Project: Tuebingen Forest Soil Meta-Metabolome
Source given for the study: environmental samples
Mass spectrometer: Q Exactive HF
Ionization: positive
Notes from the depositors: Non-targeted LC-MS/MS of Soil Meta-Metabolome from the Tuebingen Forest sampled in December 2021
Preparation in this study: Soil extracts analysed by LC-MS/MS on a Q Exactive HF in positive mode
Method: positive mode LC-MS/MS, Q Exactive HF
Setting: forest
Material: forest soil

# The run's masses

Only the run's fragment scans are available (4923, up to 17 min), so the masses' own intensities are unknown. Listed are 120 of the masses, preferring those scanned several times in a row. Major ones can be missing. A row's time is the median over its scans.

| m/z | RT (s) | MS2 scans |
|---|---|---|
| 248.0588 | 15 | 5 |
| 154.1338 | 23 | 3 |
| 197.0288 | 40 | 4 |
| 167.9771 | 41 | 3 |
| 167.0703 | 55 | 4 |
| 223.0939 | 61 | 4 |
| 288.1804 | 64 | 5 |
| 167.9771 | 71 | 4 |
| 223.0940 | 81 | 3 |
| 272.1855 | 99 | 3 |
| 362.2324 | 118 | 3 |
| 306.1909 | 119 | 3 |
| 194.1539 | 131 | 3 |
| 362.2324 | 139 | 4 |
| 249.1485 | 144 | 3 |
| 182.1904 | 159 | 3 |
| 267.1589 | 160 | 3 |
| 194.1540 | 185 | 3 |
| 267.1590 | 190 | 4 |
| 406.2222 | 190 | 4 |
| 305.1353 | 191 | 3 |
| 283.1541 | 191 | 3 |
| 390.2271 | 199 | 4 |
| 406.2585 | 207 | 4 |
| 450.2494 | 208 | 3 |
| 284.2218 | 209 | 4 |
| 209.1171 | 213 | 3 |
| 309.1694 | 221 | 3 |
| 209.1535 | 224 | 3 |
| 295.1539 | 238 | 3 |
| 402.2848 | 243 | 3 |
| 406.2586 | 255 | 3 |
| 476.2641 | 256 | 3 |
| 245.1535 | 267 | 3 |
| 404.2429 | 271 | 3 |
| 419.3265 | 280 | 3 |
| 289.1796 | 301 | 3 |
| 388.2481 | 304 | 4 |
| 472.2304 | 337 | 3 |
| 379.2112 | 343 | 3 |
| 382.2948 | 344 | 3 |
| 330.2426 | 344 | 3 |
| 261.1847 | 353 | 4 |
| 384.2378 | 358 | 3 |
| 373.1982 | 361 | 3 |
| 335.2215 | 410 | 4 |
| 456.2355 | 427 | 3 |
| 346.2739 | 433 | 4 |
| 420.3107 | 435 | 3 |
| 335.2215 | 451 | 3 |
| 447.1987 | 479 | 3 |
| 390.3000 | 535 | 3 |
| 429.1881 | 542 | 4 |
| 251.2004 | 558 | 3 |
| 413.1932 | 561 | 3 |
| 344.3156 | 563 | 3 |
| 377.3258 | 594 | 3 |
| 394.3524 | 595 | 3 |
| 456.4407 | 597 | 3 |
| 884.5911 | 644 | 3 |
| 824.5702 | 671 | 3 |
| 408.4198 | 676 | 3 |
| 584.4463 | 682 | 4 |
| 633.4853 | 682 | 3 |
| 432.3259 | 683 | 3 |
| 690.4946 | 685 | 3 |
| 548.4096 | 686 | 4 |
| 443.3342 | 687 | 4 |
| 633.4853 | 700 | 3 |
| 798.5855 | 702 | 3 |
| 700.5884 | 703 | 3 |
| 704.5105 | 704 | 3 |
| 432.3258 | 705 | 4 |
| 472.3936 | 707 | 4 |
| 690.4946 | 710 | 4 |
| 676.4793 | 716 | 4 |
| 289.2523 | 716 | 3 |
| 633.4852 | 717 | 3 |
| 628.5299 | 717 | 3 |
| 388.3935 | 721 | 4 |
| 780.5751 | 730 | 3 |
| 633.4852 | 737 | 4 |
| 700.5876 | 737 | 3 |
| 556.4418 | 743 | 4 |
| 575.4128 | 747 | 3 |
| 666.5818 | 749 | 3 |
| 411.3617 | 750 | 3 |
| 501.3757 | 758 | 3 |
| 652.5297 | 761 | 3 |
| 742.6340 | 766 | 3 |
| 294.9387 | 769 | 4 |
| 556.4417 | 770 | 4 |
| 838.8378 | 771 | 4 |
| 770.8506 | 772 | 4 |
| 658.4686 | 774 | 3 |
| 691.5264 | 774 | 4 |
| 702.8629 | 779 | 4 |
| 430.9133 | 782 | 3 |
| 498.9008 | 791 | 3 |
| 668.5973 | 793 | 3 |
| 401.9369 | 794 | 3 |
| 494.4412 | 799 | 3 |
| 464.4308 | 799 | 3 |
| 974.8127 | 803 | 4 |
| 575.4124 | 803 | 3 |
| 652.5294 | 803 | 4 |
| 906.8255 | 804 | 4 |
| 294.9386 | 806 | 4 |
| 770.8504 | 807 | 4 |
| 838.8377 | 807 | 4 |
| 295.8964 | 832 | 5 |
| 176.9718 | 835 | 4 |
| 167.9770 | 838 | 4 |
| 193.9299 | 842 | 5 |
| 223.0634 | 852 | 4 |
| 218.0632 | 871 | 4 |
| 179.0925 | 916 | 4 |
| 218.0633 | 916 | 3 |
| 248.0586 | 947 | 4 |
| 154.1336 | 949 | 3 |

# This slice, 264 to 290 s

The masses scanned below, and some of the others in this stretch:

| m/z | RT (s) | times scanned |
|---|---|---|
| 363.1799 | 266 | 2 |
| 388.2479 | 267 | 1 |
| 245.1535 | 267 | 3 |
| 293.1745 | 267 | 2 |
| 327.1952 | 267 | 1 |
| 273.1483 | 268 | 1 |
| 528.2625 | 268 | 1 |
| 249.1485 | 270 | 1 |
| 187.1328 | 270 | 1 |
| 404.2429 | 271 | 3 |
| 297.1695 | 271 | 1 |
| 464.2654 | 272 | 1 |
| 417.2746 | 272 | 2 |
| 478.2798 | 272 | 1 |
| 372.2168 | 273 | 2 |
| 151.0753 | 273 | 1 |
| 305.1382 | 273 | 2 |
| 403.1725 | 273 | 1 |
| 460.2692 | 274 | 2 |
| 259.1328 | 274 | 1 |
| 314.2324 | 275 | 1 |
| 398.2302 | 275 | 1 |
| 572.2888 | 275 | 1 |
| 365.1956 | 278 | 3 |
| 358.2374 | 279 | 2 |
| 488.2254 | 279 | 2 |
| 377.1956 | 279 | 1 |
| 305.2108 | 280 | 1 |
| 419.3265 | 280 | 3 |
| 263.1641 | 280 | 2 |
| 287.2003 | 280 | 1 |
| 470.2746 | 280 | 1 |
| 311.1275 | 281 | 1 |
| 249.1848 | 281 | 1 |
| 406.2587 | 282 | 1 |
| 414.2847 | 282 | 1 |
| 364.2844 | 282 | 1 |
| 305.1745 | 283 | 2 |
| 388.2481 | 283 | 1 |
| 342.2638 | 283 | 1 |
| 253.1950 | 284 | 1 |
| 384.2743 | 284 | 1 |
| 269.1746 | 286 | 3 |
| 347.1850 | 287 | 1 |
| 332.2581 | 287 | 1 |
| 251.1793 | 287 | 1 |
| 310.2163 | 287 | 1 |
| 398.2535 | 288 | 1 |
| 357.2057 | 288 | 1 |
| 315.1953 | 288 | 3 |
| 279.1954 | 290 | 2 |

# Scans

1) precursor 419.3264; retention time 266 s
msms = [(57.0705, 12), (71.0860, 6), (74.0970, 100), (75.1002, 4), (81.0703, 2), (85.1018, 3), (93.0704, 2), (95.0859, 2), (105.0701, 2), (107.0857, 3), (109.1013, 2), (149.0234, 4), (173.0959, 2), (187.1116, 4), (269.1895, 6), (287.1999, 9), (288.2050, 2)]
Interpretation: Formula candidates: C25H43N2O3+, score 0.58. The first would be C25H42N2O3 as [M+H]+. Assuming C25H43N2O3+: assigned ions: 187.1116 C13H15O+, 149.0234 C8H5O3+, 74.0970 C4H12N+, 71.0860 C5H11+, 57.0705 C4H9+. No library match.

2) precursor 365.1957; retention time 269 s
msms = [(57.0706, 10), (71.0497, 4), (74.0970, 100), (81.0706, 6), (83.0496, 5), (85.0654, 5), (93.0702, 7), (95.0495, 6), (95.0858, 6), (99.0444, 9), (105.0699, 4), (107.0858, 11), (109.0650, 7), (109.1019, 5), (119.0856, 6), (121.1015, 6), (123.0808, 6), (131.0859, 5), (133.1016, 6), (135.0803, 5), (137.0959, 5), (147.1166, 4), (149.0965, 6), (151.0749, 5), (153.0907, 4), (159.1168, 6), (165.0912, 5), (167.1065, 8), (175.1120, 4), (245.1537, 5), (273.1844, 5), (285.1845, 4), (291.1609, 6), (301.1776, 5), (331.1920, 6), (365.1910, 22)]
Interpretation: Likely formula C20H28O6 ([M+H]+, ion C20H29O6+). Much of the strong signal is not assigned to this ion.

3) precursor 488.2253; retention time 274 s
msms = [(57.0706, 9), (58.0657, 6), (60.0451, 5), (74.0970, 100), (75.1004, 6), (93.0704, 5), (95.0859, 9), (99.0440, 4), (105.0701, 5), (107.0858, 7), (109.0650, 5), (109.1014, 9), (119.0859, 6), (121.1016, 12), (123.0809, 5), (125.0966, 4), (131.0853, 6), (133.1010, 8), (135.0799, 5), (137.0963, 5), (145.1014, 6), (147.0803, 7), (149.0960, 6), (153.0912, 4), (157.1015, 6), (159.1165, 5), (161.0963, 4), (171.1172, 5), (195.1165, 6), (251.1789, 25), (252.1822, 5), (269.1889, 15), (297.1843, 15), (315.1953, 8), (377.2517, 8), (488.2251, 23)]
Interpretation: Fragments with one fitting formula: 149.0960 C10H13O+, 119.0859 C9H11+, 109.1014 C8H13+, 109.0650 C7H9O+, 107.0858 C8H11+, 95.0859 C7H11+, 93.0704 C7H9+, 74.0970 C4H12N+. No confident formula. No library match.

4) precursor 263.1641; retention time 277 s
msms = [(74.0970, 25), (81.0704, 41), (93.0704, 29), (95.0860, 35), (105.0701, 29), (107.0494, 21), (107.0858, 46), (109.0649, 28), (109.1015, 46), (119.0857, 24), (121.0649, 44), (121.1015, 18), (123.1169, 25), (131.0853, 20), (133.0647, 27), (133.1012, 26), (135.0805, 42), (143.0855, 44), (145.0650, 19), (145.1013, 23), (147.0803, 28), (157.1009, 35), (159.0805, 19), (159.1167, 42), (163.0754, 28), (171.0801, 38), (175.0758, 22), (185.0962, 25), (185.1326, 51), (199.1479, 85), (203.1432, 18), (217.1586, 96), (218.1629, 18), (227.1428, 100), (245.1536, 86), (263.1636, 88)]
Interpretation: Composition C16H23O3+; not identified further.
Peak assignments:
  81.0704 C6H9+ loss of C10H14O3
  93.0704 C7H9+ loss of C9H14O3
  95.0860 C7H11+ loss of C9H12O3
  105.0701 C8H9+ loss of C8H14O3
  107.0494 C7H7O+ loss of C9H16O2
  107.0858 C8H11+ loss of C8H12O3
  109.0649 C7H9O+ loss of C9H14O2
  109.1015 C8H13+ loss of C8H10O3
  119.0857 C9H11+ loss of C7H12O3
  121.0649 C8H9O+ loss of C8H14O2
  133.0647 C9H9O+ loss of C7H14O2
  135.0805 C9H11O+ loss of C7H12O2
  143.0855 C11H11+ loss of C5H12O3
  145.0650 C10H9O+ loss of C6H14O2
  159.0805 C11H11O+ loss of C5H12O2
  163.0754 C10H11O2+ loss of C6H12O
  175.0758 C11H11O2+ loss of C5H12O
  185.0962 C13H13O+
  185.1326 C14H17+ loss of C2H6O3
  199.1479 C15H19+ loss of CH2O2 + H2O
  203.1432 C14H19O+ loss of C2H4O2
  217.1586 C15H21O+ loss of CH2O2
  227.1428 C16H19O+ loss of 2 H2O
  245.1536 C16H21O2+ loss of H2O
  263.1636 precursor

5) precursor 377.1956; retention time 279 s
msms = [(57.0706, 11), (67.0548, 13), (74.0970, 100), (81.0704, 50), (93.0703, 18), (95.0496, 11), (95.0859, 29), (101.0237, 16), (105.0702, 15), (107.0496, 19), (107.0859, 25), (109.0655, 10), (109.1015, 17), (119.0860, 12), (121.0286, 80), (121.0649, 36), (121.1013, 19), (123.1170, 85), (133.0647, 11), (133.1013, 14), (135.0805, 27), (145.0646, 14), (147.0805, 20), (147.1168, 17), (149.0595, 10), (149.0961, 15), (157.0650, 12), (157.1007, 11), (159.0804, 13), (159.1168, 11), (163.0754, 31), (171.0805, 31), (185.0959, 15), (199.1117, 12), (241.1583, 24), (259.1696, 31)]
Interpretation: Best ion formula, uncertain: C21H29O6+.
Peak assignments:
  57.0706 C4H9+
  67.0548 C5H7+
  81.0704 C6H9+
  93.0703 C7H9+
  95.0496 C6H7O+
  95.0859 C7H11+
  101.0237 C4H5O3+
  105.0702 C8H9+
  107.0496 C7H7O+
  107.0859 C8H11+
  109.0655 C7H9O+
  109.1015 C8H13+
  119.0860 C9H11+
  121.0286 C7H5O2+
  121.0649 C8H9O+
  133.0647 C9H9O+
  135.0805 C9H11O+
  145.0646 C10H9O+
  149.0595 C9H9O2+
  149.0961 C10H13O+
  157.0650 C11H9O+
  159.0804 C11H11O+
  163.0754 C10H11O2+
  171.0805 C12H11O+
  185.0959 C13H13O+ loss of C8H16O5
  199.1117 C14H15O+ loss of C7H14O5
  241.1583 C17H21O+ loss of C4H8O5
  259.1696 C17H23O2+ loss of C4H6O4

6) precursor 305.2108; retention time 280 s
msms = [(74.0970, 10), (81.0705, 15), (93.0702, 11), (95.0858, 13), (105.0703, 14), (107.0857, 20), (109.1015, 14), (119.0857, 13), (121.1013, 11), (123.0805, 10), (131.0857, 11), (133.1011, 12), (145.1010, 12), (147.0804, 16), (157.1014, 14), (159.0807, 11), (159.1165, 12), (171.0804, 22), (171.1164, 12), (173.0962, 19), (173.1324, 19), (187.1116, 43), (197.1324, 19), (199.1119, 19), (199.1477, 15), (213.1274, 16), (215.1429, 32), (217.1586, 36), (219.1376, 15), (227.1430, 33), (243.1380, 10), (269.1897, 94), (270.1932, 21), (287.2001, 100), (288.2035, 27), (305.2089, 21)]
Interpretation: Likely formula C19H28O3 ([M+H]+, ion C19H29O3+).
Peak assignments:
  81.0705 C6H9+
  93.0702 C7H9+
  95.0858 C7H11+
  105.0703 C8H9+
  107.0857 C8H11+ loss of C11H18O3
  109.1015 C8H13+ loss of C11H16O3
  119.0857 C9H11+ loss of C10H18O3
  123.0805 C8H11O+ loss of C11H18O2
  159.0807 C11H11O+ loss of C8H18O2
  173.0962 C12H13O+ loss of C7H16O2
  187.1116 C13H15O+ loss of C6H14O2
  199.1477 C15H19+ loss of C4H10O3
  215.1429 C15H19O+ loss of C4H10O2
  217.1586 C15H21O+ loss of C4H8O2
  219.1376 C14H19O2+ loss of C5H10O
  227.1430 C16H19O+
  243.1380 C16H19O2+
  269.1897 C19H25O+ loss of 2 H2O
  287.2001 C19H27O2+ loss of H2O
  305.2089 precursor

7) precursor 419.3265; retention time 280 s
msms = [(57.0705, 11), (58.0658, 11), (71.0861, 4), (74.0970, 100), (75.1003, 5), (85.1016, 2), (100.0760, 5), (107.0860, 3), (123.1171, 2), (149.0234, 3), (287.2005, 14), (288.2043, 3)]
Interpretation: Formula candidates: C25H43N2O3+, score 0.58. The first would be C25H42N2O3 as [M+H]+. Assuming C25H43N2O3+: fragments: 287.2005 C19H27O2+, 100.0760 C5H10NO+, 74.0970 C4H12N+, 71.0861 C5H11+, 58.0658 C3H8N+, 57.0705 C4H9+. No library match.

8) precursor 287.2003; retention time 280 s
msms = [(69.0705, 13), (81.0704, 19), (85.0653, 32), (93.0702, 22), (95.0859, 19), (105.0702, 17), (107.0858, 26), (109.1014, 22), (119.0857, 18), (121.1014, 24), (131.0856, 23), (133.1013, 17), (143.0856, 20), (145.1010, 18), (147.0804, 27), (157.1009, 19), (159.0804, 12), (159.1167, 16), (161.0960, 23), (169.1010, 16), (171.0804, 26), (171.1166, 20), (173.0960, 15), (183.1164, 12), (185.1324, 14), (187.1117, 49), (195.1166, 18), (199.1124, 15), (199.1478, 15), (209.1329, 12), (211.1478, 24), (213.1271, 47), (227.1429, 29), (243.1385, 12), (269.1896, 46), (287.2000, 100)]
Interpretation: Composition C19H27O2+; not identified further.
Peak assignments:
  69.0705 C5H9+
  81.0704 C6H9+
  85.0653 C5H9O+
  93.0702 C7H9+ loss of C12H18O2
  95.0859 C7H11+ loss of C12H16O2
  105.0702 C8H9+ loss of C11H18O2
  107.0858 C8H11+ loss of C11H16O2
  109.1014 C8H13+ loss of C11H14O2
  119.0857 C9H11+ loss of C10H16O2
  143.0856 C11H11+ loss of C8H16O2
  159.0804 C11H11O+ loss of C8H16O
  161.0960 C11H13O+ loss of C8H14O
  169.1010 C13H13+ loss of C6H14O2
  171.0804 C12H11O+ loss of C7H16O
  173.0960 C12H13O+ loss of C7H14O
  183.1164 C14H15+ loss of C5H12O2
  185.1324 C14H17+ loss of C5H10O2
  187.1117 C13H15O+ loss of C6H12O
  199.1124 C14H15O+ loss of C5H12O
  199.1478 C15H19+ loss of C4H8O2
  209.1329 C16H17+
  211.1478 C16H19+ loss of C3H8O2
  213.1271 C15H17O+ loss of C4H10O
  227.1429 C16H19O+ loss of C3H8O
  243.1385 C16H19O2+ loss of C3H8
  269.1896 C19H25O+ loss of H2O
  287.2000 precursor

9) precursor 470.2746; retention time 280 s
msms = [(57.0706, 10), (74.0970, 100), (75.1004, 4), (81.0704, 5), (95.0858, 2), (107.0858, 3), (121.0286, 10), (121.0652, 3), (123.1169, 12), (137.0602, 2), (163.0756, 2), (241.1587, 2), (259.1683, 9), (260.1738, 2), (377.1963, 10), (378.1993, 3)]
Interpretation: Formula candidates: C24H40NO8+, score 0.66. Assuming C24H40NO8+: fragment formulas: 377.1963 C21H29O6+, 121.0286 C7H5O2+, 81.0704 C6H9+, 57.0706 C4H9+. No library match.

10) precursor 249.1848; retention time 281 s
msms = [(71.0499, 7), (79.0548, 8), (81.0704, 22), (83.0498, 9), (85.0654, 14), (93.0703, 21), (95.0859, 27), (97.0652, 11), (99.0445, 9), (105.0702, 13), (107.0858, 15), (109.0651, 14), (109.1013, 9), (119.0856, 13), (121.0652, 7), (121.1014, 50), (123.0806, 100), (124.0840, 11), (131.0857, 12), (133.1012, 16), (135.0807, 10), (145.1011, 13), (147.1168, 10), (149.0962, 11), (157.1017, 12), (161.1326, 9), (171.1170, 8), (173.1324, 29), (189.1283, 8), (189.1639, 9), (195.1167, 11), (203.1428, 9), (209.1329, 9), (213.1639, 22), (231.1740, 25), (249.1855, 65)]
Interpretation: Composition C16H25O2+; not identified further.
Peak assignments:
  71.0499 C4H7O+ loss of C12H18O
  79.0548 C6H7+ loss of C10H18O2
  81.0704 C6H9+ loss of C10H16O2
  83.0498 C5H7O+ loss of C11H18O
  85.0654 C5H9O+ loss of C11H16O
  93.0703 C7H9+ loss of C9H16O2
  95.0859 C7H11+ loss of C9H14O2
  97.0652 C6H9O+ loss of C10H16O
  99.0445 C5H7O2+ loss of C11H18
  105.0702 C8H9+ loss of C8H16O2
  107.0858 C8H11+ loss of C8H14O2
  109.0651 C7H9O+ loss of C9H16O
  109.1013 C8H13+ loss of C8H12O2
  119.0856 C9H11+ loss of C7H14O2
  121.0652 C8H9O+ loss of C8H16O
  123.0806 C8H11O+ loss of C8H14O
  135.0807 C9H11O+ loss of C7H14O
  149.0962 C10H13O+ loss of C6H12O
  161.1326 C12H17+ loss of C4H8O2
  189.1283 C13H17O+ loss of C3H8O
  189.1639 C14H21+ loss of C2H4O2
  203.1428 C14H19O+ loss of C2H6O
  213.1639 C16H21+ loss of 2 H2O
  231.1740 C16H23O+ loss of H2O
  249.1855 precursor

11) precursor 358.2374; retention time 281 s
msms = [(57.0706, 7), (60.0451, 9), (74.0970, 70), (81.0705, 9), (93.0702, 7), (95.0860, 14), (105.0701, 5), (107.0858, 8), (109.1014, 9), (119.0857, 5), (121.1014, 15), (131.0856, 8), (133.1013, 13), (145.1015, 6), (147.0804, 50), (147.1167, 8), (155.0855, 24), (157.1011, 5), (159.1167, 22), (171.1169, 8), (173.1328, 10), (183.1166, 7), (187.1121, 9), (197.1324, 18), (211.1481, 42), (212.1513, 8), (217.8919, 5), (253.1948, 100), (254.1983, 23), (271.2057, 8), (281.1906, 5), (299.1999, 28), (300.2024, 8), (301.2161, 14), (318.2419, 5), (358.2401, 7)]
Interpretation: Likely formula C22H31NO3 ([M+H]+, ion C22H32NO3+). Class: Prenol lipids.
Peak assignments:
  57.0706 C4H9+
  60.0451 C2H6NO+
  74.0970 C4H12N+
  81.0705 C6H9+
  93.0702 C7H9+
  95.0860 C7H11+
  105.0701 C8H9+
  107.0858 C8H11+
  109.1014 C8H13+
  119.0857 C9H11+
  155.0855 C12H11+
  183.1166 C14H15+ loss of C8H17NO3
  187.1121 C13H15O+ loss of C9H17NO2
  197.1324 C15H17+ loss of C7H15NO3
  211.1481 C16H19+ loss of C6H13NO3
  253.1948 C19H25+ loss of C3H7NO3
  271.2057 C19H27O+ loss of C3H5NO2
  281.1906 C20H25O+ loss of C2H7NO2
  301.2161 C20H29O2+ loss of C2H3NO
  358.2401 precursor
Ranked candidates for C22H31NO3 [M+H]+:
  CC(=O)NC1CC2C(C)(C(=O)O)CCCC2(C)c2ccc(C(C)C)cc21 (in silico) (12%)
  not listed (88%)

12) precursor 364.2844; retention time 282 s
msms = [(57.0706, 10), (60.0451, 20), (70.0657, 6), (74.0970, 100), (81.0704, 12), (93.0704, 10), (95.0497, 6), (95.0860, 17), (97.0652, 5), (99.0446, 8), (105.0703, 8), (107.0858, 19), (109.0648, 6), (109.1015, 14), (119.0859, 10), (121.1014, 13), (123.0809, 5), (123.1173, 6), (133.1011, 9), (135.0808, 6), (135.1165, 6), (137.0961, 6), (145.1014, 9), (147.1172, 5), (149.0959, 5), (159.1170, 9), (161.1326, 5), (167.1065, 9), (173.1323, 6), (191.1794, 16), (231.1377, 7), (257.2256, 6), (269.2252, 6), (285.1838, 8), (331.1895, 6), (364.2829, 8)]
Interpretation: Composition C22H38NO3+; not identified further.
Peak assignments:
  57.0706 C4H9+
  60.0451 C2H6NO+
  70.0657 C4H8N+
  74.0970 C4H12N+
  81.0704 C6H9+
  93.0704 C7H9+
  95.0497 C6H7O+
  95.0860 C7H11+
  97.0652 C6H9O+
  99.0446 C5H7O2+
  105.0703 C8H9+
  107.0858 C8H11+
  109.0648 C7H9O+
  109.1015 C8H13+
  119.0859 C9H11+
  123.0809 C8H11O+
  135.0808 C9H11O+
  137.0961 C9H13O+
  149.0959 C10H13O+
  161.1326 C12H17+
  167.1065 C10H15O2+ loss of C12H23NO
  191.1794 C14H23+ loss of C8H15NO3
  364.2829 precursor

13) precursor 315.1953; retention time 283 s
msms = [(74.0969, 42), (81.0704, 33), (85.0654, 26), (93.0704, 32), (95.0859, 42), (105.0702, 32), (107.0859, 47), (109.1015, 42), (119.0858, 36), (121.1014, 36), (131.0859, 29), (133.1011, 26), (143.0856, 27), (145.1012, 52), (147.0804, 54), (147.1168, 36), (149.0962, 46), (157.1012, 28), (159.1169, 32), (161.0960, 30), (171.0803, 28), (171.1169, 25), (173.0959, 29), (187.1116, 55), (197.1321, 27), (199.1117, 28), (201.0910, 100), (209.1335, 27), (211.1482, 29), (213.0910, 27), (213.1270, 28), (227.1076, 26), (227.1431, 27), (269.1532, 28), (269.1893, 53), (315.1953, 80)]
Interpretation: Composition C20H27O3+; not identified further.
Peak assignments:
  81.0704 C6H9+
  85.0654 C5H9O+
  93.0704 C7H9+
  95.0859 C7H11+
  105.0702 C8H9+
  107.0859 C8H11+
  109.1015 C8H13+
  119.0858 C9H11+ loss of C11H16O3
  143.0856 C11H11+ loss of C9H16O3
  149.0962 C10H13O+ loss of C10H14O2
  161.0960 C11H13O+ loss of C9H14O2
  171.0803 C12H11O+ loss of C8H16O2
  173.0959 C12H13O+ loss of C8H14O2
  187.1116 C13H15O+ loss of C7H12O2
  197.1321 C15H17+ loss of C5H10O3
  199.1117 C14H15O+ loss of C6H12O2
  201.0910 C13H13O2+ loss of C7H14O
  209.1335 C16H17+ loss of C4H10O3
  211.1482 C16H19+ loss of C4H8O3
  213.0910 C14H13O2+ loss of C6H14O
  213.1270 C15H17O+ loss of C5H10O2
  227.1076 C15H15O2+ loss of C5H12O
  227.1431 C16H19O+ loss of C4H8O2
  269.1532 C18H21O2+ loss of C2H6O
  315.1953 precursor

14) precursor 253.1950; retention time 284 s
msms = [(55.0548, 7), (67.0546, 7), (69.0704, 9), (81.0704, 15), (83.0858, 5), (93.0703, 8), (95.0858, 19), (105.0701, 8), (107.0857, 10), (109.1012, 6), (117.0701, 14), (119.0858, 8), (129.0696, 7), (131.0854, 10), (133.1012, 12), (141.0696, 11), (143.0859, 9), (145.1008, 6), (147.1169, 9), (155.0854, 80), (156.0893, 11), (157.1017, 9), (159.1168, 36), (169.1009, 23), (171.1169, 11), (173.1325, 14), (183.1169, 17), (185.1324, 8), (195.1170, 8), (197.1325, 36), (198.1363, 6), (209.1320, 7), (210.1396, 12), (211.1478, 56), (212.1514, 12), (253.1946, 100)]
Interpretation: Composition C19H25+; not identified further.
Peak assignments:
  55.0548 C4H7+ loss of C15H18
  67.0546 C5H7+ loss of C14H18
  69.0704 C5H9+ loss of C14H16
  81.0704 C6H9+ loss of C13H16
  83.0858 C6H11+ loss of C13H14
  93.0703 C7H9+ loss of C12H16
  95.0858 C7H11+ loss of C12H14
  105.0701 C8H9+ loss of C11H16
  107.0857 C8H11+ loss of C11H14
  109.1012 C8H13+ loss of C11H12
  117.0701 C9H9+ loss of C10H16
  119.0858 C9H11+ loss of C10H14
  129.0696 C10H9+ loss of C9H16
  141.0696 C11H9+ loss of C8H16
  143.0859 C11H11+ loss of C8H14
  155.0854 C12H11+ loss of C7H14
  169.1009 C13H13+ loss of C6H12
  183.1169 C14H15+ loss of C5H10
  185.1324 C14H17+ loss of C5H8
  195.1170 C15H15+ loss of C4H10
  197.1325 C15H17+ loss of C4H8
  209.1320 C16H17+ loss of C3H8
  211.1478 C16H19+ loss of C3H6
  253.1946 precursor

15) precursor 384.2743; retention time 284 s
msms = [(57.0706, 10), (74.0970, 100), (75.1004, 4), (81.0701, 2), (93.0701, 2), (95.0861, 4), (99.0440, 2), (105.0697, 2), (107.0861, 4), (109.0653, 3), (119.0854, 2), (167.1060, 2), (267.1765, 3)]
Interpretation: Composition C21H38NO5+; not identified further.
Peak assignments:
  57.0706 C4H9+
  74.0970 C4H12N+
  107.0861 C8H11+

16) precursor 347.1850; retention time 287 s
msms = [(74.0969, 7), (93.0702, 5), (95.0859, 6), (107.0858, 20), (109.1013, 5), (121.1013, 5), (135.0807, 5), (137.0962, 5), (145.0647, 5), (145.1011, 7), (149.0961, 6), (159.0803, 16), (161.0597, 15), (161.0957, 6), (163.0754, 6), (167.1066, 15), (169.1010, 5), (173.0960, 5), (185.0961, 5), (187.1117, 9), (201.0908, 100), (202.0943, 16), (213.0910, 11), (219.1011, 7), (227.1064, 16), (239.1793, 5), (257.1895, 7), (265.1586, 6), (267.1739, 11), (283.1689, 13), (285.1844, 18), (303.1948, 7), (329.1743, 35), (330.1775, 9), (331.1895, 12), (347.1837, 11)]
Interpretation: Composition C20H27O5+; not identified further. Class: Prenol lipids.
Peak assignments:
  93.0702 C7H9+
  95.0859 C7H11+
  107.0858 C8H11+
  109.1013 C8H13+
  135.0807 C9H11O+
  137.0962 C9H13O+
  145.0647 C10H9O+
  149.0961 C10H13O+ loss of C10H14O4
  159.0803 C11H11O+ loss of C9H16O4
  161.0597 C10H9O2+ loss of C10H18O3
  161.0957 C11H13O+ loss of C9H14O4
  163.0754 C10H11O2+ loss of C10H16O3
  167.1066 C10H15O2+ loss of C10H12O3
  169.1010 C13H13+ loss of C7H14O5
  173.0960 C12H13O+ loss of C8H14O4
  185.0961 C13H13O+ loss of C7H14O4
  187.1117 C13H15O+ loss of C7H12O4
  201.0908 C13H13O2+ loss of C7H14O3
  213.0910 C14H13O2+ loss of C6H14O3
  219.1011 C13H15O3+ loss of C7H12O2
  227.1064 C15H15O2+ loss of C5H12O3
  239.1793 C18H23+ loss of C2H4O5
  257.1895 C18H25O+ loss of C2H2O4
  265.1586 C19H21O+
  267.1739 C19H23O+ loss of CH4O4
  283.1689 C19H23O2+ loss of CH2O2 + H2O
  285.1844 C19H25O2+ loss of CH2O3
  329.1743 C20H25O4+ loss of H2O
  347.1837 precursor

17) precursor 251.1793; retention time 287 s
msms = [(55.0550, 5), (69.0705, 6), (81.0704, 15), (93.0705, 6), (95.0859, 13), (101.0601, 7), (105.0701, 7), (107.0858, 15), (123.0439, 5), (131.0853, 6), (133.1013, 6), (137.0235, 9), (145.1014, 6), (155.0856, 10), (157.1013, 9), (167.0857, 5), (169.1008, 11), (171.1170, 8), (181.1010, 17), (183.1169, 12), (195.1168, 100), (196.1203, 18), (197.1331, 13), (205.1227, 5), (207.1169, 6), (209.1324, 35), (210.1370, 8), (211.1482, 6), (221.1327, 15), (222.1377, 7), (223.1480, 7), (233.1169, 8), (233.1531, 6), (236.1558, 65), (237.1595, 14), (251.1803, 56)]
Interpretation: Composition C19H23+; not identified further.
Peak assignments:
  55.0550 C4H7+ loss of C15H16
  69.0705 C5H9+ loss of C14H14
  81.0704 C6H9+ loss of C13H14
  93.0705 C7H9+ loss of C12H14
  95.0859 C7H11+ loss of C12H12
  105.0701 C8H9+ loss of C11H14
  107.0858 C8H11+ loss of C11H12
  155.0856 C12H11+ loss of C7H12
  167.0857 C13H11+ loss of C6H12
  169.1008 C13H13+ loss of C6H10
  181.1010 C14H13+ loss of C5H10
  183.1169 C14H15+ loss of C5H8
  195.1168 C15H15+ loss of C4H8
  197.1331 C15H17+ loss of C4H6
  207.1169 C16H15+ loss of C3H8
  209.1324 C16H17+ loss of C3H6
  211.1482 C16H19+ loss of C3H4
  221.1327 C17H17+ loss of C2H6
  223.1480 C17H19+ loss of C2H4
  236.1558 C18H20+•
  251.1803 precursor

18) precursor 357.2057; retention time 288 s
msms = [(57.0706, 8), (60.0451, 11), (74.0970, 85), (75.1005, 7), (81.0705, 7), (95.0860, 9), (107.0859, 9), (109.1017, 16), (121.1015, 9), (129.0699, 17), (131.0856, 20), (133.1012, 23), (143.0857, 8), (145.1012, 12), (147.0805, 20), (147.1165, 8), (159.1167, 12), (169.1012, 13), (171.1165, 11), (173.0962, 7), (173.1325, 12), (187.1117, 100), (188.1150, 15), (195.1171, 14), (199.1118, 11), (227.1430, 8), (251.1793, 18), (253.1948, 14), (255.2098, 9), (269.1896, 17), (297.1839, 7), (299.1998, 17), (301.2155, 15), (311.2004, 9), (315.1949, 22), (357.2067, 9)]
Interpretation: Composition C22H29O4+; not identified further. Class: Prenol lipids.
Peak assignments:
  57.0706 C4H9+
  81.0705 C6H9+
  95.0860 C7H11+
  107.0859 C8H11+
  109.1017 C8H13+
  129.0699 C10H9+
  143.0857 C11H11+
  169.1012 C13H13+ loss of C9H16O4
  173.0962 C12H13O+ loss of C10H16O3
  187.1117 C13H15O+ loss of C9H14O3
  195.1171 C15H15+ loss of C7H14O4
  199.1118 C14H15O+ loss of C8H14O3
  227.1430 C16H19O+ loss of C6H10O3
  251.1793 C19H23+ loss of C3H6O4
  253.1948 C19H25+ loss of C3H4O4
  269.1896 C19H25O+ loss of C3H4O3
  311.2004 C21H27O2+ loss of CH2O2
  357.2067 precursor

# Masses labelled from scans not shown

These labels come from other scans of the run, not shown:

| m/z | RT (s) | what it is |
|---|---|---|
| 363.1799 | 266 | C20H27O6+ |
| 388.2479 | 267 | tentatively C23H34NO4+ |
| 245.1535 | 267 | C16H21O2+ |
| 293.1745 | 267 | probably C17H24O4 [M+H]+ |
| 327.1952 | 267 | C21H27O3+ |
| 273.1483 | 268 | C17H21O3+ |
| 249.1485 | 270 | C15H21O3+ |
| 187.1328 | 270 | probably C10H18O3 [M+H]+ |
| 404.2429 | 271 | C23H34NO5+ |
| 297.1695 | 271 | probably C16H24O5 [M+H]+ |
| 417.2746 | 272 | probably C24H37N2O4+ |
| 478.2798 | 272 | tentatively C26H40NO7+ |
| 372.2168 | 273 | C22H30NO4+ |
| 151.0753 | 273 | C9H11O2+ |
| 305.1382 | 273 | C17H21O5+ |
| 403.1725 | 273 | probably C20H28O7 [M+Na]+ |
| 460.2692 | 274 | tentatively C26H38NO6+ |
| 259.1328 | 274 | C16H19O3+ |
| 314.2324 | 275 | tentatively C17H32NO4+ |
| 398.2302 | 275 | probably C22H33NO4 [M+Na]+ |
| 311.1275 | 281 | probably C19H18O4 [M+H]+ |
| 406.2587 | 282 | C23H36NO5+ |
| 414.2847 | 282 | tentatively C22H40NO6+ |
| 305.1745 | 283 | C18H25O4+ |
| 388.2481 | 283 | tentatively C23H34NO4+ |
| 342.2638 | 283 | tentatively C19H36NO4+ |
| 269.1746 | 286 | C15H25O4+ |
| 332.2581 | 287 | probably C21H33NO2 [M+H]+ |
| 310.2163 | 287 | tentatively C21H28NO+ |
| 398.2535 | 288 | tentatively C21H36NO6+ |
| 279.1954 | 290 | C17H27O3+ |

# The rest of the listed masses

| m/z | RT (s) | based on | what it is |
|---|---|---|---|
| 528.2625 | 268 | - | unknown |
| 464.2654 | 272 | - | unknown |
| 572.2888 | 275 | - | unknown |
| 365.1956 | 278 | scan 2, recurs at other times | probably C20H28O6 [M+H]+ (the spectrum may be mixed) (perhaps background, or a peak's tail) |
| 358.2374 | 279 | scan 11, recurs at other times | probably C22H31NO3 [M+H]+ (perhaps background, or a peak's tail) |
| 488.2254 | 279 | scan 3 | unknown |
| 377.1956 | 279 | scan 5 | tentatively C21H29O6+ |
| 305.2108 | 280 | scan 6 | probably C19H28O3 [M+H]+ |
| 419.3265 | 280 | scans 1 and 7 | unknown |
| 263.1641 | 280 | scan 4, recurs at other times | C16H23O3+ (perhaps background, or a peak's tail) |
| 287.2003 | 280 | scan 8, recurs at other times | C19H27O2+ (perhaps background, or a peak's tail) |
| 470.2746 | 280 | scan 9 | unknown |
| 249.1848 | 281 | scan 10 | C16H25O2+ |
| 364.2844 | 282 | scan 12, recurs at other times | C22H38NO3+ (perhaps background, or a peak's tail) |
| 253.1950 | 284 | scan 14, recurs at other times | C19H25+ (perhaps background, or a peak's tail) |
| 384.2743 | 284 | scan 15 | C21H38NO5+ |
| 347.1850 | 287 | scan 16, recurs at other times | C20H27O5+ (perhaps background, or a peak's tail) |
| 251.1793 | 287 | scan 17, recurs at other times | C19H23+ (perhaps background, or a peak's tail) |
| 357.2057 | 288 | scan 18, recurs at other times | C22H29O4+ (perhaps background, or a peak's tail) |
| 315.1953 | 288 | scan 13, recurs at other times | C20H27O3+ (perhaps background, or a peak's tail) |